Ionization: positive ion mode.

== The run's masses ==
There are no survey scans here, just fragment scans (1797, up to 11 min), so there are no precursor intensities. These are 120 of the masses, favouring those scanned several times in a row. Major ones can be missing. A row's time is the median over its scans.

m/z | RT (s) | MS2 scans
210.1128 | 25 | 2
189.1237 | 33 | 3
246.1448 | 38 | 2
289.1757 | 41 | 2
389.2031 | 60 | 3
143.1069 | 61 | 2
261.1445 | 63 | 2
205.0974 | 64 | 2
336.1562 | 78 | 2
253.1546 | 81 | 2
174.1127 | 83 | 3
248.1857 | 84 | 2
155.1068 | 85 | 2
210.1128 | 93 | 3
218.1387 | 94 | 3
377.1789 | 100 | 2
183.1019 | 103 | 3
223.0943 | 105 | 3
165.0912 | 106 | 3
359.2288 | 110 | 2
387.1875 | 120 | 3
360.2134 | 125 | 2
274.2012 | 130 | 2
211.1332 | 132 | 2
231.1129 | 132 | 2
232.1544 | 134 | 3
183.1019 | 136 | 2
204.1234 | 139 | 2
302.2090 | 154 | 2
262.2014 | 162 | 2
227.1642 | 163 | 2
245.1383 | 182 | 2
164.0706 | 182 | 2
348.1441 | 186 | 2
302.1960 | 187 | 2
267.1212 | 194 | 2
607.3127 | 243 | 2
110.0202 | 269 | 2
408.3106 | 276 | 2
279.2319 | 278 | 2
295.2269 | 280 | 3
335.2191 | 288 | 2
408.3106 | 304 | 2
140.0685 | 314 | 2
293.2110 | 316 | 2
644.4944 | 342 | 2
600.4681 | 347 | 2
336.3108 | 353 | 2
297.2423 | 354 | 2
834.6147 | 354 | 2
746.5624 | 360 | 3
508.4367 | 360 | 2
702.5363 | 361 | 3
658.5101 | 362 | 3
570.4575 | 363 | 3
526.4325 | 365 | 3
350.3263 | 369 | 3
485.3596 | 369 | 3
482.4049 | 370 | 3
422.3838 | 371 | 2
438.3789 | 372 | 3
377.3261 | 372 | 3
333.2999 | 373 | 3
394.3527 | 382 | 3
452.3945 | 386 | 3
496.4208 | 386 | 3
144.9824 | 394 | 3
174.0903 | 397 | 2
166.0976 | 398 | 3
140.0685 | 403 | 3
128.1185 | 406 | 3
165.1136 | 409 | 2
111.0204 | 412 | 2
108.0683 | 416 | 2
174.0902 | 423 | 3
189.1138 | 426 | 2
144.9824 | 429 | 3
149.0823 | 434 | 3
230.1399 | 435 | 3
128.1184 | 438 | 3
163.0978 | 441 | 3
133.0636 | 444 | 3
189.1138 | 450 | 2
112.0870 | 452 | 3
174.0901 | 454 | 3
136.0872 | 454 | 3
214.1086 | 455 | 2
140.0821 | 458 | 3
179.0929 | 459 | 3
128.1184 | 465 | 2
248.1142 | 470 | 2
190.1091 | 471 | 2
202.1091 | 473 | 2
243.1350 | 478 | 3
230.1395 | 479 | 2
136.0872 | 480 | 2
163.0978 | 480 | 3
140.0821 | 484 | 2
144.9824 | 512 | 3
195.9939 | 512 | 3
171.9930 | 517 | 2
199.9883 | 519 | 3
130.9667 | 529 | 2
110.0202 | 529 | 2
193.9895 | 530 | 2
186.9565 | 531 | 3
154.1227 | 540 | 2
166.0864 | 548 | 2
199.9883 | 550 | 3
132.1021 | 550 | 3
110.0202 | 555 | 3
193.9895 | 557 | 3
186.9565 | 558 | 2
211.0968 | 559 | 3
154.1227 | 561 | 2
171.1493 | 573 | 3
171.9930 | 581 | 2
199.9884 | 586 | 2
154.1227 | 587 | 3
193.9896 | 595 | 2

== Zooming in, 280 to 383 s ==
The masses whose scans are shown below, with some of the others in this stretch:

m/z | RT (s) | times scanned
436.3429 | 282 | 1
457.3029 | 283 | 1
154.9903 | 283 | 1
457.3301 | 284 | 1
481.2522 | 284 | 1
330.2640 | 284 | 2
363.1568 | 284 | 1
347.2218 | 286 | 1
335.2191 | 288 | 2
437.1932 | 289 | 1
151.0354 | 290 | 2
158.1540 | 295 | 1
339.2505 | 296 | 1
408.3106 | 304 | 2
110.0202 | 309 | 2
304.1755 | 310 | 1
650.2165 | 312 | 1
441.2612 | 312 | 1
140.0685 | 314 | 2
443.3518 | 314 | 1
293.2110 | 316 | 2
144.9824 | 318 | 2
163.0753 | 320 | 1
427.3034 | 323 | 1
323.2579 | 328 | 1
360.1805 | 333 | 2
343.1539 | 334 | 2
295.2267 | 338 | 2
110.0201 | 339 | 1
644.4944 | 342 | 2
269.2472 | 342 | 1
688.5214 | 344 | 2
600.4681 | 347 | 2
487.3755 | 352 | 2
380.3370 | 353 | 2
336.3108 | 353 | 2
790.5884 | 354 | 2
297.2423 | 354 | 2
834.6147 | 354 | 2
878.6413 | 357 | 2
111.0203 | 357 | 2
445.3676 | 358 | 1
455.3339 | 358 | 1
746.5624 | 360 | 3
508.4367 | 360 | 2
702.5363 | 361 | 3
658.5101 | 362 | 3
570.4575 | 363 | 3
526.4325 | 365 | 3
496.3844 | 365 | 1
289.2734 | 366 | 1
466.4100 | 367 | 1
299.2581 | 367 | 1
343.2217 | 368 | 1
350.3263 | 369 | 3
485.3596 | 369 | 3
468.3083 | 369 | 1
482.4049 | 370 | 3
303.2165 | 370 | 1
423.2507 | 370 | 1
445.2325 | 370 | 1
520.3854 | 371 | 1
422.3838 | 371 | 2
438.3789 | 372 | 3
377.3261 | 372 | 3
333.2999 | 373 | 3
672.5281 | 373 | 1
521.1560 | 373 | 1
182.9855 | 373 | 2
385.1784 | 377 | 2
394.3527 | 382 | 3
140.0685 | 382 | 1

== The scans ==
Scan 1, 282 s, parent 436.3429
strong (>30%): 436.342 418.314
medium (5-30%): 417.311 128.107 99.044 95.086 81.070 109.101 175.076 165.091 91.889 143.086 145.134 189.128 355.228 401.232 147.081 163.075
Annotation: Tentative composition C26H46NO4+. A better scan would help confirm this. Estimated probability 0.89.

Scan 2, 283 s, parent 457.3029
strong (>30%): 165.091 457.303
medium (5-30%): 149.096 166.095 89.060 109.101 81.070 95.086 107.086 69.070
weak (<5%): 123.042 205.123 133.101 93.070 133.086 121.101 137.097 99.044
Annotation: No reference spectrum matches. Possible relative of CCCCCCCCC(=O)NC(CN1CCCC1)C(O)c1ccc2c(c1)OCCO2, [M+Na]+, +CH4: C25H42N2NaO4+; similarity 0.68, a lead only. Ranked ion formulas (unconfirmed): C22H41N4O6+, score 0.13. Fragments with one fitting formula: 149.096 C10H13O+, 109.101 C8H13+, 95.086 C7H11+, 89.060 C4H9O2+, 81.070 C6H9+.

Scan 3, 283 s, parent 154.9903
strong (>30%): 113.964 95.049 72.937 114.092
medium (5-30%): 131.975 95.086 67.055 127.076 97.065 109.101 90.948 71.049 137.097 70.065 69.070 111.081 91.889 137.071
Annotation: Likely iron adduct ion: FeC4H7N2O+. Estimated probability 0.96.

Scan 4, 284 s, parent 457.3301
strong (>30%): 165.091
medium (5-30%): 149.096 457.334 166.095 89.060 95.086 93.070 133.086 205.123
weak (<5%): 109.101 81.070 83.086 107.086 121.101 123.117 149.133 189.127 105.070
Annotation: Fragment formulas: 165.091 C10H13O2+, 149.096 C10H13O+. Tentative composition C27H46NaO4+. Estimated probability 0.71.
Ranked candidates for C27H46O4 [M+Na]+: 14% Cc1c(C)c2c(c(C)c1O)CCC(C)(CCCC(C)CCCC(C)(O)CCC(C)O)O2 (in silico); 7% Cc1cc(O)cc2c1OC(C)(CCCC(C)CCCC(C)CCCC(CO)CO)CC2; 79% none of these

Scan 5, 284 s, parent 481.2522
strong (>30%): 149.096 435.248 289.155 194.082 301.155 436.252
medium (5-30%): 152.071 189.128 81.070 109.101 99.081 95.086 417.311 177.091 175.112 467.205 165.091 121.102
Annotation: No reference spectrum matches. Ranked ion formulas (unconfirmed): C28H37N2O3S+, score 0.86. Top candidate: [M+H]+ of C28H36N2O3S. Assuming C28H37N2O3S+: fragment formulas: 435.248 C27H35N2OS+, 149.096 C10H13O+. Precursor loses CH2O2 to 435.248.

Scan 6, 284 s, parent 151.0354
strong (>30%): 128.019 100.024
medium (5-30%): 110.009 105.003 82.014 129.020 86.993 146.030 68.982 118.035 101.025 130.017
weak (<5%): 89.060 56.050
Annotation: Likely magnesium adduct ion: MgC5H7N2O2+. Estimated probability 0.79.

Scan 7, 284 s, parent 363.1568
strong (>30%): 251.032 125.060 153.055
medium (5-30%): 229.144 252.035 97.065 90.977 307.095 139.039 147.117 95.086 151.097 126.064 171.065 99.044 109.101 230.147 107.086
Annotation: C16H28O7P+; most likely C16H27O7P as [M+H]+. No structure assigned. A better scan would help confirm this. Estimated probability 0.71.

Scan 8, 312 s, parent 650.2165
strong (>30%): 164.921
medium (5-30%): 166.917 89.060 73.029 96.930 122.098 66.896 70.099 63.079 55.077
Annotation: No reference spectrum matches. No confident formula. Fragments with one fitting formula: 89.060 C4H9O2+, 73.029 C3H5O2+.

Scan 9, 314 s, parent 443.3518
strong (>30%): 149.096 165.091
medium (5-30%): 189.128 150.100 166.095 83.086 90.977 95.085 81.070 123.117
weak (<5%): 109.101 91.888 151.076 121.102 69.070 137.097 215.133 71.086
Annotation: Assigned ions: 189.128 C13H17O+, 165.091 C10H13O2+, 149.096 C10H13O+, 95.085 C7H11+, 83.086 C6H11+, 81.070 C6H9+. Ion formula C29H47O3+; adduct and structure open. Estimated probability 0.99. Likely class: Prenol lipids.

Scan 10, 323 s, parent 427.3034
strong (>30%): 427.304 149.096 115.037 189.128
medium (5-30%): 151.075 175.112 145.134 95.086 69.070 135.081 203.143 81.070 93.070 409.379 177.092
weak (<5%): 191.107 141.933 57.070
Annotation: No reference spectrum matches. Ranked ion formulas (unconfirmed): C20H39N6O4+, score 0.13; C22H44NaO6+, score 0.09. Fragments with one fitting formula: 149.096 C10H13O+, 145.134 C7H17N2O+, 135.081 C9H11O+, 95.086 C7H11+, 69.070 C5H9+.

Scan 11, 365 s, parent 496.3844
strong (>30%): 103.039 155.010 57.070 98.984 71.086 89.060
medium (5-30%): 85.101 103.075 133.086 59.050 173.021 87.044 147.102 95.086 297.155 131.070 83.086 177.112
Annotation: Fragment formulas: 103.075 C5H11O2+, 103.039 C4H7O3+, 89.060 C4H9O2+, 85.101 C6H13+, 71.086 C5H11+, 57.070 C4H9+. C25H54NO8+; most likely C25H50O8 as [M+NH4]+. No structure assigned. Estimated probability 0.81.
Ranked candidates for C25H50O8 [M+NH4]+: 11% CCCCCCCCCCCCCOCCOCCOCCOCCOCCOCC(=O)O; 7% CCCCCCCCCCCCCOC(=O)COCCOCCOCCOCCOCCO (in silico); 82% none of these

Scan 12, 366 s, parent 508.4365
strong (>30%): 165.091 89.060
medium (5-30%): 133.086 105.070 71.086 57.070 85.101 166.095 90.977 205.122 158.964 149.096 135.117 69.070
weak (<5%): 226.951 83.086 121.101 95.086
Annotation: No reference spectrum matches. No confident formula. Fragments with one fitting formula: 133.086 C6H13O3+, 105.070 C8H9+, 89.060 C4H9O2+, 71.086 C5H11+, 57.070 C4H9+. Possible markers: 133.086 (polyethylene glycol unit), 89.060 (polyethylene glycol unit).

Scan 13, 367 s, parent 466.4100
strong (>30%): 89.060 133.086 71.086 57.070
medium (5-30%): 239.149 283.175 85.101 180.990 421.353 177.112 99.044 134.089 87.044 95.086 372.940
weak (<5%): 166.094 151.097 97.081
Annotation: [M+NH4]+ of C25H52O6; a weak lead is CCCCCCCCCCCCCCCOCCOCCOCCOCCOCCO or something close to it. Estimated probability 0.55. Likely class: Organooxygen compounds.

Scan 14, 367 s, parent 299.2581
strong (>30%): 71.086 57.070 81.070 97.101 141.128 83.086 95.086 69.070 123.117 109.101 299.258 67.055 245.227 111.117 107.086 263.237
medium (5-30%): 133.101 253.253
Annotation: Fragment formulas: 141.128 C9H17O+, 97.101 C7H13+, 83.086 C6H11+, 81.070 C6H9+, 71.086 C5H11+, 57.070 C4H9+. C18H35O3+; most likely C18H34O3 as [M+H]+. No structure assigned. Estimated probability 0.82. Likely class: Fatty Acyls.

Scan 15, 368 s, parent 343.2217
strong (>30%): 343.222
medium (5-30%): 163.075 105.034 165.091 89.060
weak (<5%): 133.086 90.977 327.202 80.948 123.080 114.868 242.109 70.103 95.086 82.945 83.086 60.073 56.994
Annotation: Comes out with scan 14, and the two masses fit one molecule, C18H34O3, as [M+H]+ there and [M+2Na-H]+ here. Without that clue: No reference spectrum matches. No confident formula. Fragments with one fitting formula: 165.091 C10H13O2+, 133.086 C6H13O3+, 123.080 C8H11O+, 95.086 C7H11+, 89.060 C4H9O2+. Possible markers: 133.086 (polyethylene glycol unit), 89.060 (polyethylene glycol unit).

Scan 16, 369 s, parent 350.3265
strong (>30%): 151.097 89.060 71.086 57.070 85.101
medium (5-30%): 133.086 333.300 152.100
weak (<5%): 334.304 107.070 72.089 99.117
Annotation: Assigned ions: 333.300 C19H41O4+, 151.097 C6H15O4+, 85.101 C6H13+, 71.086 C5H11+, 57.070 C4H9+. [M+NH4]+ of C19H40O4; a weak lead is 2-[2-(2-tridecoxyethoxy)ethoxy]ethanol, CCCCCCCCCCCCCOCCOCCOCCO or something close to it. Estimated probability 0.59.

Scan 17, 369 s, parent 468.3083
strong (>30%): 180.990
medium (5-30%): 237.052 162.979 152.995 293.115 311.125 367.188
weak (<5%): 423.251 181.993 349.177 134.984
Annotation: Peaks explained: 237.052 C8H14O6P+, 180.990 C4H6O6P+, 162.979 C4H4O5P+, 152.995 C3H6O5P+. C22H47NO7P+; most likely C22H43O7P as [M+NH4]+. No structure assigned. Estimated probability 0.74.

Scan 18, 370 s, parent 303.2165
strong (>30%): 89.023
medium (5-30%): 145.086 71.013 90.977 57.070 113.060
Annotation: Fragment formulas: 145.086 C7H13O3+, 89.023 C3H5O3+, 71.013 C3H3O2+, 57.070 C4H9+. [M+H]+ of C16H30O5; best candidate, uncertain: dibutyl 2-butoxybutanedioate, CCCCOC(=O)CC(OCCCC)C(=O)OCCCC. Estimated probability 0.59.
Ranked candidates for C16H30O5 [M+H]+: 59% dibutyl 2-butoxybutanedioate, CCCCOC(=O)CC(OCCCC)C(=O)OCCCC; 9% bis(2-methylpropyl) 2-(2-methylpropoxy)butanedioate, CC(C)COC(=O)CC(OCC(C)C)C(=O)OCC(C)C; 32% none of these

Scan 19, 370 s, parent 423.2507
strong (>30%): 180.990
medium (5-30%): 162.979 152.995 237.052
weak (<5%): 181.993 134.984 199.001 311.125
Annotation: Fragments: 180.990 C4H6O6P+, 162.979 C4H4O5P+, 152.995 C3H6O5P+. [M+H]+ of C20H39O7P; best candidate, uncertain: dibutyl 2-dibutoxyphosphorylbutanedioate, CCCCOC(=O)CC(C(=O)OCCCC)P(=O)(OCCCC)OCCCC. Estimated probability 0.63. Likely class: Organic phosphonic acids and derivatives.
Ranked candidates for C20H39O7P [M+H]+: 63% dibutyl 2-dibutoxyphosphorylbutanedioate, CCCCOC(=O)CC(C(=O)OCCCC)P(=O)(OCCCC)OCCCC; 37% none of these

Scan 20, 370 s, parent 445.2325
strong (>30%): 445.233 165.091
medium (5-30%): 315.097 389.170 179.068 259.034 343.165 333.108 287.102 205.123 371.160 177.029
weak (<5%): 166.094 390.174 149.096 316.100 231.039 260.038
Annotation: Elutes with scan 19, and together they fit one molecule, C20H39O7P, as [M+H]+ there and [M+Na]+ here. Assigned ions: 389.170 C16H31NaO7P+, 315.097 C12H21NaO6P+, 165.091 C10H13O2+. [M+Na]+ of C20H39O7P; a weak lead is dibutyl 2-dibutoxyphosphorylbutanedioate, CCCCOC(=O)CC(C(=O)OCCCC)P(=O)(OCCCC)OCCCC or something close to it. Estimated probability 0.51.
Ranked candidates for C20H39O7P [M+Na]+: 35% dibutyl 2-dibutoxyphosphorylbutanedioate, CCCCOC(=O)CC(C(=O)OCCCC)P(=O)(OCCCC)OCCCC; 4% CC(C)COC(=O)CC(C(=O)OCC(C)C)P(=O)(OCC(C)C)OCC(C)C (in silico); 61% none of these

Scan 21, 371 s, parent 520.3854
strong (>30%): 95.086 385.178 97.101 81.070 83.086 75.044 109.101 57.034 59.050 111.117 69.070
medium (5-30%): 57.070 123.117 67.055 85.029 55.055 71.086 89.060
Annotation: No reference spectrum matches. No confident formula. Fragments with one fitting formula: 97.101 C7H13+, 95.086 C7H11+, 83.086 C6H11+, 81.070 C6H9+, 75.044 C3H7O2+.

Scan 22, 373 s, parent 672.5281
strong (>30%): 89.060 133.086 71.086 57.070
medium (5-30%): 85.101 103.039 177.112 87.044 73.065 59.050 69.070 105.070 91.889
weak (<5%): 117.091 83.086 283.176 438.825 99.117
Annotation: Assigned ions: 133.086 C6H13O3+, 89.060 C4H9O2+, 71.086 C5H11+, 57.070 C4H9+. [M+NH4]+ of C34H70O11; a weak lead is CCCCCCCCCCCCCCOCCOCCOCCOCCOCCOCCOCCOCCOCCOCCO or something close to it. Estimated probability 0.58. Likely class: Organooxygen compounds.

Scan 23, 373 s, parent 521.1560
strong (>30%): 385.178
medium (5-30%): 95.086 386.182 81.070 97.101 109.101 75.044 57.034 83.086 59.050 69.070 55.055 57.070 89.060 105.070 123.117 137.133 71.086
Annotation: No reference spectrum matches. Ranked ion formulas (unconfirmed): C22H30N2NaO9S+, score 0.13; C28H29N2O4S2+, score 0.11; C30H26NaO7+, score 0.09. Fragments with one fitting formula: 109.101 C8H13+, 97.101 C7H13+, 95.086 C7H11+, 81.070 C6H9+, 75.044 C3H7O2+.

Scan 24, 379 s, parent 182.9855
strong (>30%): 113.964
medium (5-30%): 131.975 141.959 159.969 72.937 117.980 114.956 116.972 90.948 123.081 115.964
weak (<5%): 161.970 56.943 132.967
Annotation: Likely inorganic or metal-containing ion. Estimated probability 0.80.

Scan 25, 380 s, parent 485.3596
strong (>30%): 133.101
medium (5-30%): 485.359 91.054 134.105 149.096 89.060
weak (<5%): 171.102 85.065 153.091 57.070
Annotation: C29H50NaO4+; most likely C29H50O4 as [M+Na]+. No structure assigned. Estimated probability 0.85. Likely class: Prenol lipids. Another ion of the same compound would help confirm this.

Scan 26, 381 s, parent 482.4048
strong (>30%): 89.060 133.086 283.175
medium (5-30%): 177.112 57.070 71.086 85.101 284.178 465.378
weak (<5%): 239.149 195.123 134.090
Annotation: Assigned product ions: 283.175 C12H27O7+, 71.086 C5H11+, 57.070 C4H9+. C25H56NO7+; most likely C25H52O7 as [M+NH4]+. No structure assigned. Estimated probability 0.90. Likely class: Organooxygen compounds.
Ranked candidates for C25H52O7 [M+NH4]+: 28% CCCCCCCCCCCCCOCCOCCOCCOCCOCCOCCO; 6% CCCCCCCCCCCC(C)OCCOCCOCCOCCOCCOCCO (in silico); 66% none of these

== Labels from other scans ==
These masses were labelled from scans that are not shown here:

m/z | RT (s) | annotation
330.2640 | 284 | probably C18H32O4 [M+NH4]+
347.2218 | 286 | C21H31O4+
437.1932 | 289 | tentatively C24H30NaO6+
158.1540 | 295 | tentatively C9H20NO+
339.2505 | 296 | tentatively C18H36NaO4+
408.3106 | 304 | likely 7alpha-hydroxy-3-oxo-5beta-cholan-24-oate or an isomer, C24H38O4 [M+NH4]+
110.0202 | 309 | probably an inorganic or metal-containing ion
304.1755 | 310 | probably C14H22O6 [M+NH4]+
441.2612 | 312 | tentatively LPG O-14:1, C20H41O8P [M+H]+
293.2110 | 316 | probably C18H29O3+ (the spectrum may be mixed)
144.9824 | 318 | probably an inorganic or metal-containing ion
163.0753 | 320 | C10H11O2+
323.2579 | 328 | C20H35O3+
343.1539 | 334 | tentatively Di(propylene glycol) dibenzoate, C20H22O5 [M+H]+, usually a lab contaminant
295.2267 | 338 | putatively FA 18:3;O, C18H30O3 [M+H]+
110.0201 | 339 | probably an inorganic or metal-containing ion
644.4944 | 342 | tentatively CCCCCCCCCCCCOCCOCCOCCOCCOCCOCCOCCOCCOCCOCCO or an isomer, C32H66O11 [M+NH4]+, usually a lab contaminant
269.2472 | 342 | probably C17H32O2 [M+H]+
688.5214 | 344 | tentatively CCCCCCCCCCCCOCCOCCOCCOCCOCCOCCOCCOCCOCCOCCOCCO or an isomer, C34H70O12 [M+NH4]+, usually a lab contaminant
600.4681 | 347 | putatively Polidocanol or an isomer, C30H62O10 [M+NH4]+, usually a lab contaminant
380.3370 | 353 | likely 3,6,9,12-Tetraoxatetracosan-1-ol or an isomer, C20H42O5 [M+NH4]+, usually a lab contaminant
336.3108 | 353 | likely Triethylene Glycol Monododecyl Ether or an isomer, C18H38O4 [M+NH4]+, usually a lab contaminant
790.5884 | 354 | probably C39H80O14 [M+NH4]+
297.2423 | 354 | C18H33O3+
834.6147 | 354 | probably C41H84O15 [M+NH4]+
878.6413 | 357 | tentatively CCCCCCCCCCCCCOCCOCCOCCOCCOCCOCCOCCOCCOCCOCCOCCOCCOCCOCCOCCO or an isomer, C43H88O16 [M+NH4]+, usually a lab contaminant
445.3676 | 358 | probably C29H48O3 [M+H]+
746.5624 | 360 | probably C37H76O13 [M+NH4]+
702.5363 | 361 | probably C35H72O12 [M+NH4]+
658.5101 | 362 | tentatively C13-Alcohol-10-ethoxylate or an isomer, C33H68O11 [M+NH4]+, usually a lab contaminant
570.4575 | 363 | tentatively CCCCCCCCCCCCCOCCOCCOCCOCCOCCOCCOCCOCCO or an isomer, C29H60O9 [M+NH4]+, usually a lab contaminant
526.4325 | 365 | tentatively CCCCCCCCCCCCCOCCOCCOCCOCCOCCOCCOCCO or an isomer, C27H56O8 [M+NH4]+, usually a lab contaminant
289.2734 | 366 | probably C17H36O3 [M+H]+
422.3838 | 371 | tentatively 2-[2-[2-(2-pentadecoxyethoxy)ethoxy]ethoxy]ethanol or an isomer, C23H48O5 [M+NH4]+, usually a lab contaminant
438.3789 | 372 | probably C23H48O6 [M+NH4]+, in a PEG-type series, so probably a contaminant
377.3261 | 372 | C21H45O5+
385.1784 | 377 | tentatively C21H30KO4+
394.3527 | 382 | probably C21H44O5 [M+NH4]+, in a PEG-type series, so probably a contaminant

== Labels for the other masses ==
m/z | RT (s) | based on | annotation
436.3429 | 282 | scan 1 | tentatively C26H46NO4+
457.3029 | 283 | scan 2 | not assigned
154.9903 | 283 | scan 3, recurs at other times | probably an iron adduct ion (perhaps background, or a peak's tail)
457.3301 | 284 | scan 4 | tentatively C27H46NaO4+
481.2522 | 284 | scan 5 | not assigned
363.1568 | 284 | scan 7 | probably C16H27O7P [M+H]+
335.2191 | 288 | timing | probably [M+Na]+ of the molecule that gives 330.2640 (C18H32O4)
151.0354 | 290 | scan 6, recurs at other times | probably a magnesium adduct ion (perhaps background, or a peak's tail)
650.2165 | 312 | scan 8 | not assigned
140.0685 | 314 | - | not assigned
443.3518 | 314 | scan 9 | C29H47O3+
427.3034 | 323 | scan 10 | not assigned
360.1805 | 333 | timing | probably [M+NH4]+ of the molecule that gives 343.1539 (tentatively Di(propylene glycol) dibenzoate), usually a lab contaminant
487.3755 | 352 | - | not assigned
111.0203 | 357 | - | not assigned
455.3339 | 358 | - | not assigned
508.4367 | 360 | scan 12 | not assigned
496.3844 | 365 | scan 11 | probably C25H50O8 [M+NH4]+
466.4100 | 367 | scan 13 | tentatively CCCCCCCCCCCCCCCOCCOCCOCCOCCOCCO or an isomer, C25H52O6 [M+NH4]+, usually a lab contaminant
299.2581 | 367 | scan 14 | probably C18H34O3 [M+H]+
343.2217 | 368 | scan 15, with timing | probably [M+2Na-H]+ of the molecule that gives 299.2581 (C18H34O3)
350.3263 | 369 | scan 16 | tentatively 2-[2-(2-tridecoxyethoxy)ethoxy]ethanol or an isomer, C19H40O4 [M+NH4]+, usually a lab contaminant
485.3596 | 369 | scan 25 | probably C29H50O4 [M+Na]+
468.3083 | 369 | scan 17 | probably C22H43O7P [M+NH4]+
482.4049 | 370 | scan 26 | probably C25H52O7 [M+NH4]+, in a PEG-type series, so probably a contaminant
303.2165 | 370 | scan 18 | tentatively dibutyl 2-butoxybutanedioate, C16H30O5 [M+H]+, usually a lab contaminant
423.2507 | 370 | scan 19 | tentatively dibutyl 2-dibutoxyphosphorylbutanedioate, C20H39O7P [M+H]+, usually a lab contaminant
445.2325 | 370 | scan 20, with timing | probably [M+Na]+ of the molecule that gives 423.2507 (tentatively dibutyl 2-dibutoxyphosphorylbutanedioate), usually a lab contaminant
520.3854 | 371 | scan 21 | not assigned
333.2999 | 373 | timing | probably [M+H]+ of the molecule that gives 350.3263 (tentatively 2-[2-(2-tridecoxyethoxy)ethoxy]ethanol or an isomer), usually a lab contaminant
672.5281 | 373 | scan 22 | tentatively CCCCCCCCCCCCCCOCCOCCOCCOCCOCCOCCOCCOCCOCCOCCO or an isomer, C34H70O11 [M+NH4]+, usually a lab contaminant
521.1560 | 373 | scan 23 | not assigned
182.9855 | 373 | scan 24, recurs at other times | probably an inorganic or metal-containing ion (perhaps background, or a peak's tail)
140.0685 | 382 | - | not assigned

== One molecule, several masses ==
- At 284 s, 2 masses probably come from one molecule, C18H32O4: 330.2640 [M+NH4]+ and 335.2191 [M+Na]+.
- At 334 s, 2 masses probably come from one molecule, tentatively Di(propylene glycol) dibenzoate (C20H22O5), usually a lab contaminant: 343.1539 [M+H]+ and 360.1805 [M+NH4]+.
- At 367 s, 2 masses probably come from one molecule, C18H34O3: 299.2581 [M+H]+ and 343.2217 [M+2Na-H]+.
- At 369 s, 2 masses probably come from one molecule, tentatively 2-[2-(2-tridecoxyethoxy)ethoxy]ethanol or an isomer (C19H40O4), usually a lab contaminant: 350.3263 [M+NH4]+ and 333.2999 [M+H]+.
- At 370 s, 2 masses probably come from one molecule, tentatively dibutyl 2-dibutoxyphosphorylbutanedioate (C20H39O7P), usually a lab contaminant: 423.2507 [M+H]+ and 445.2325 [M+Na]+.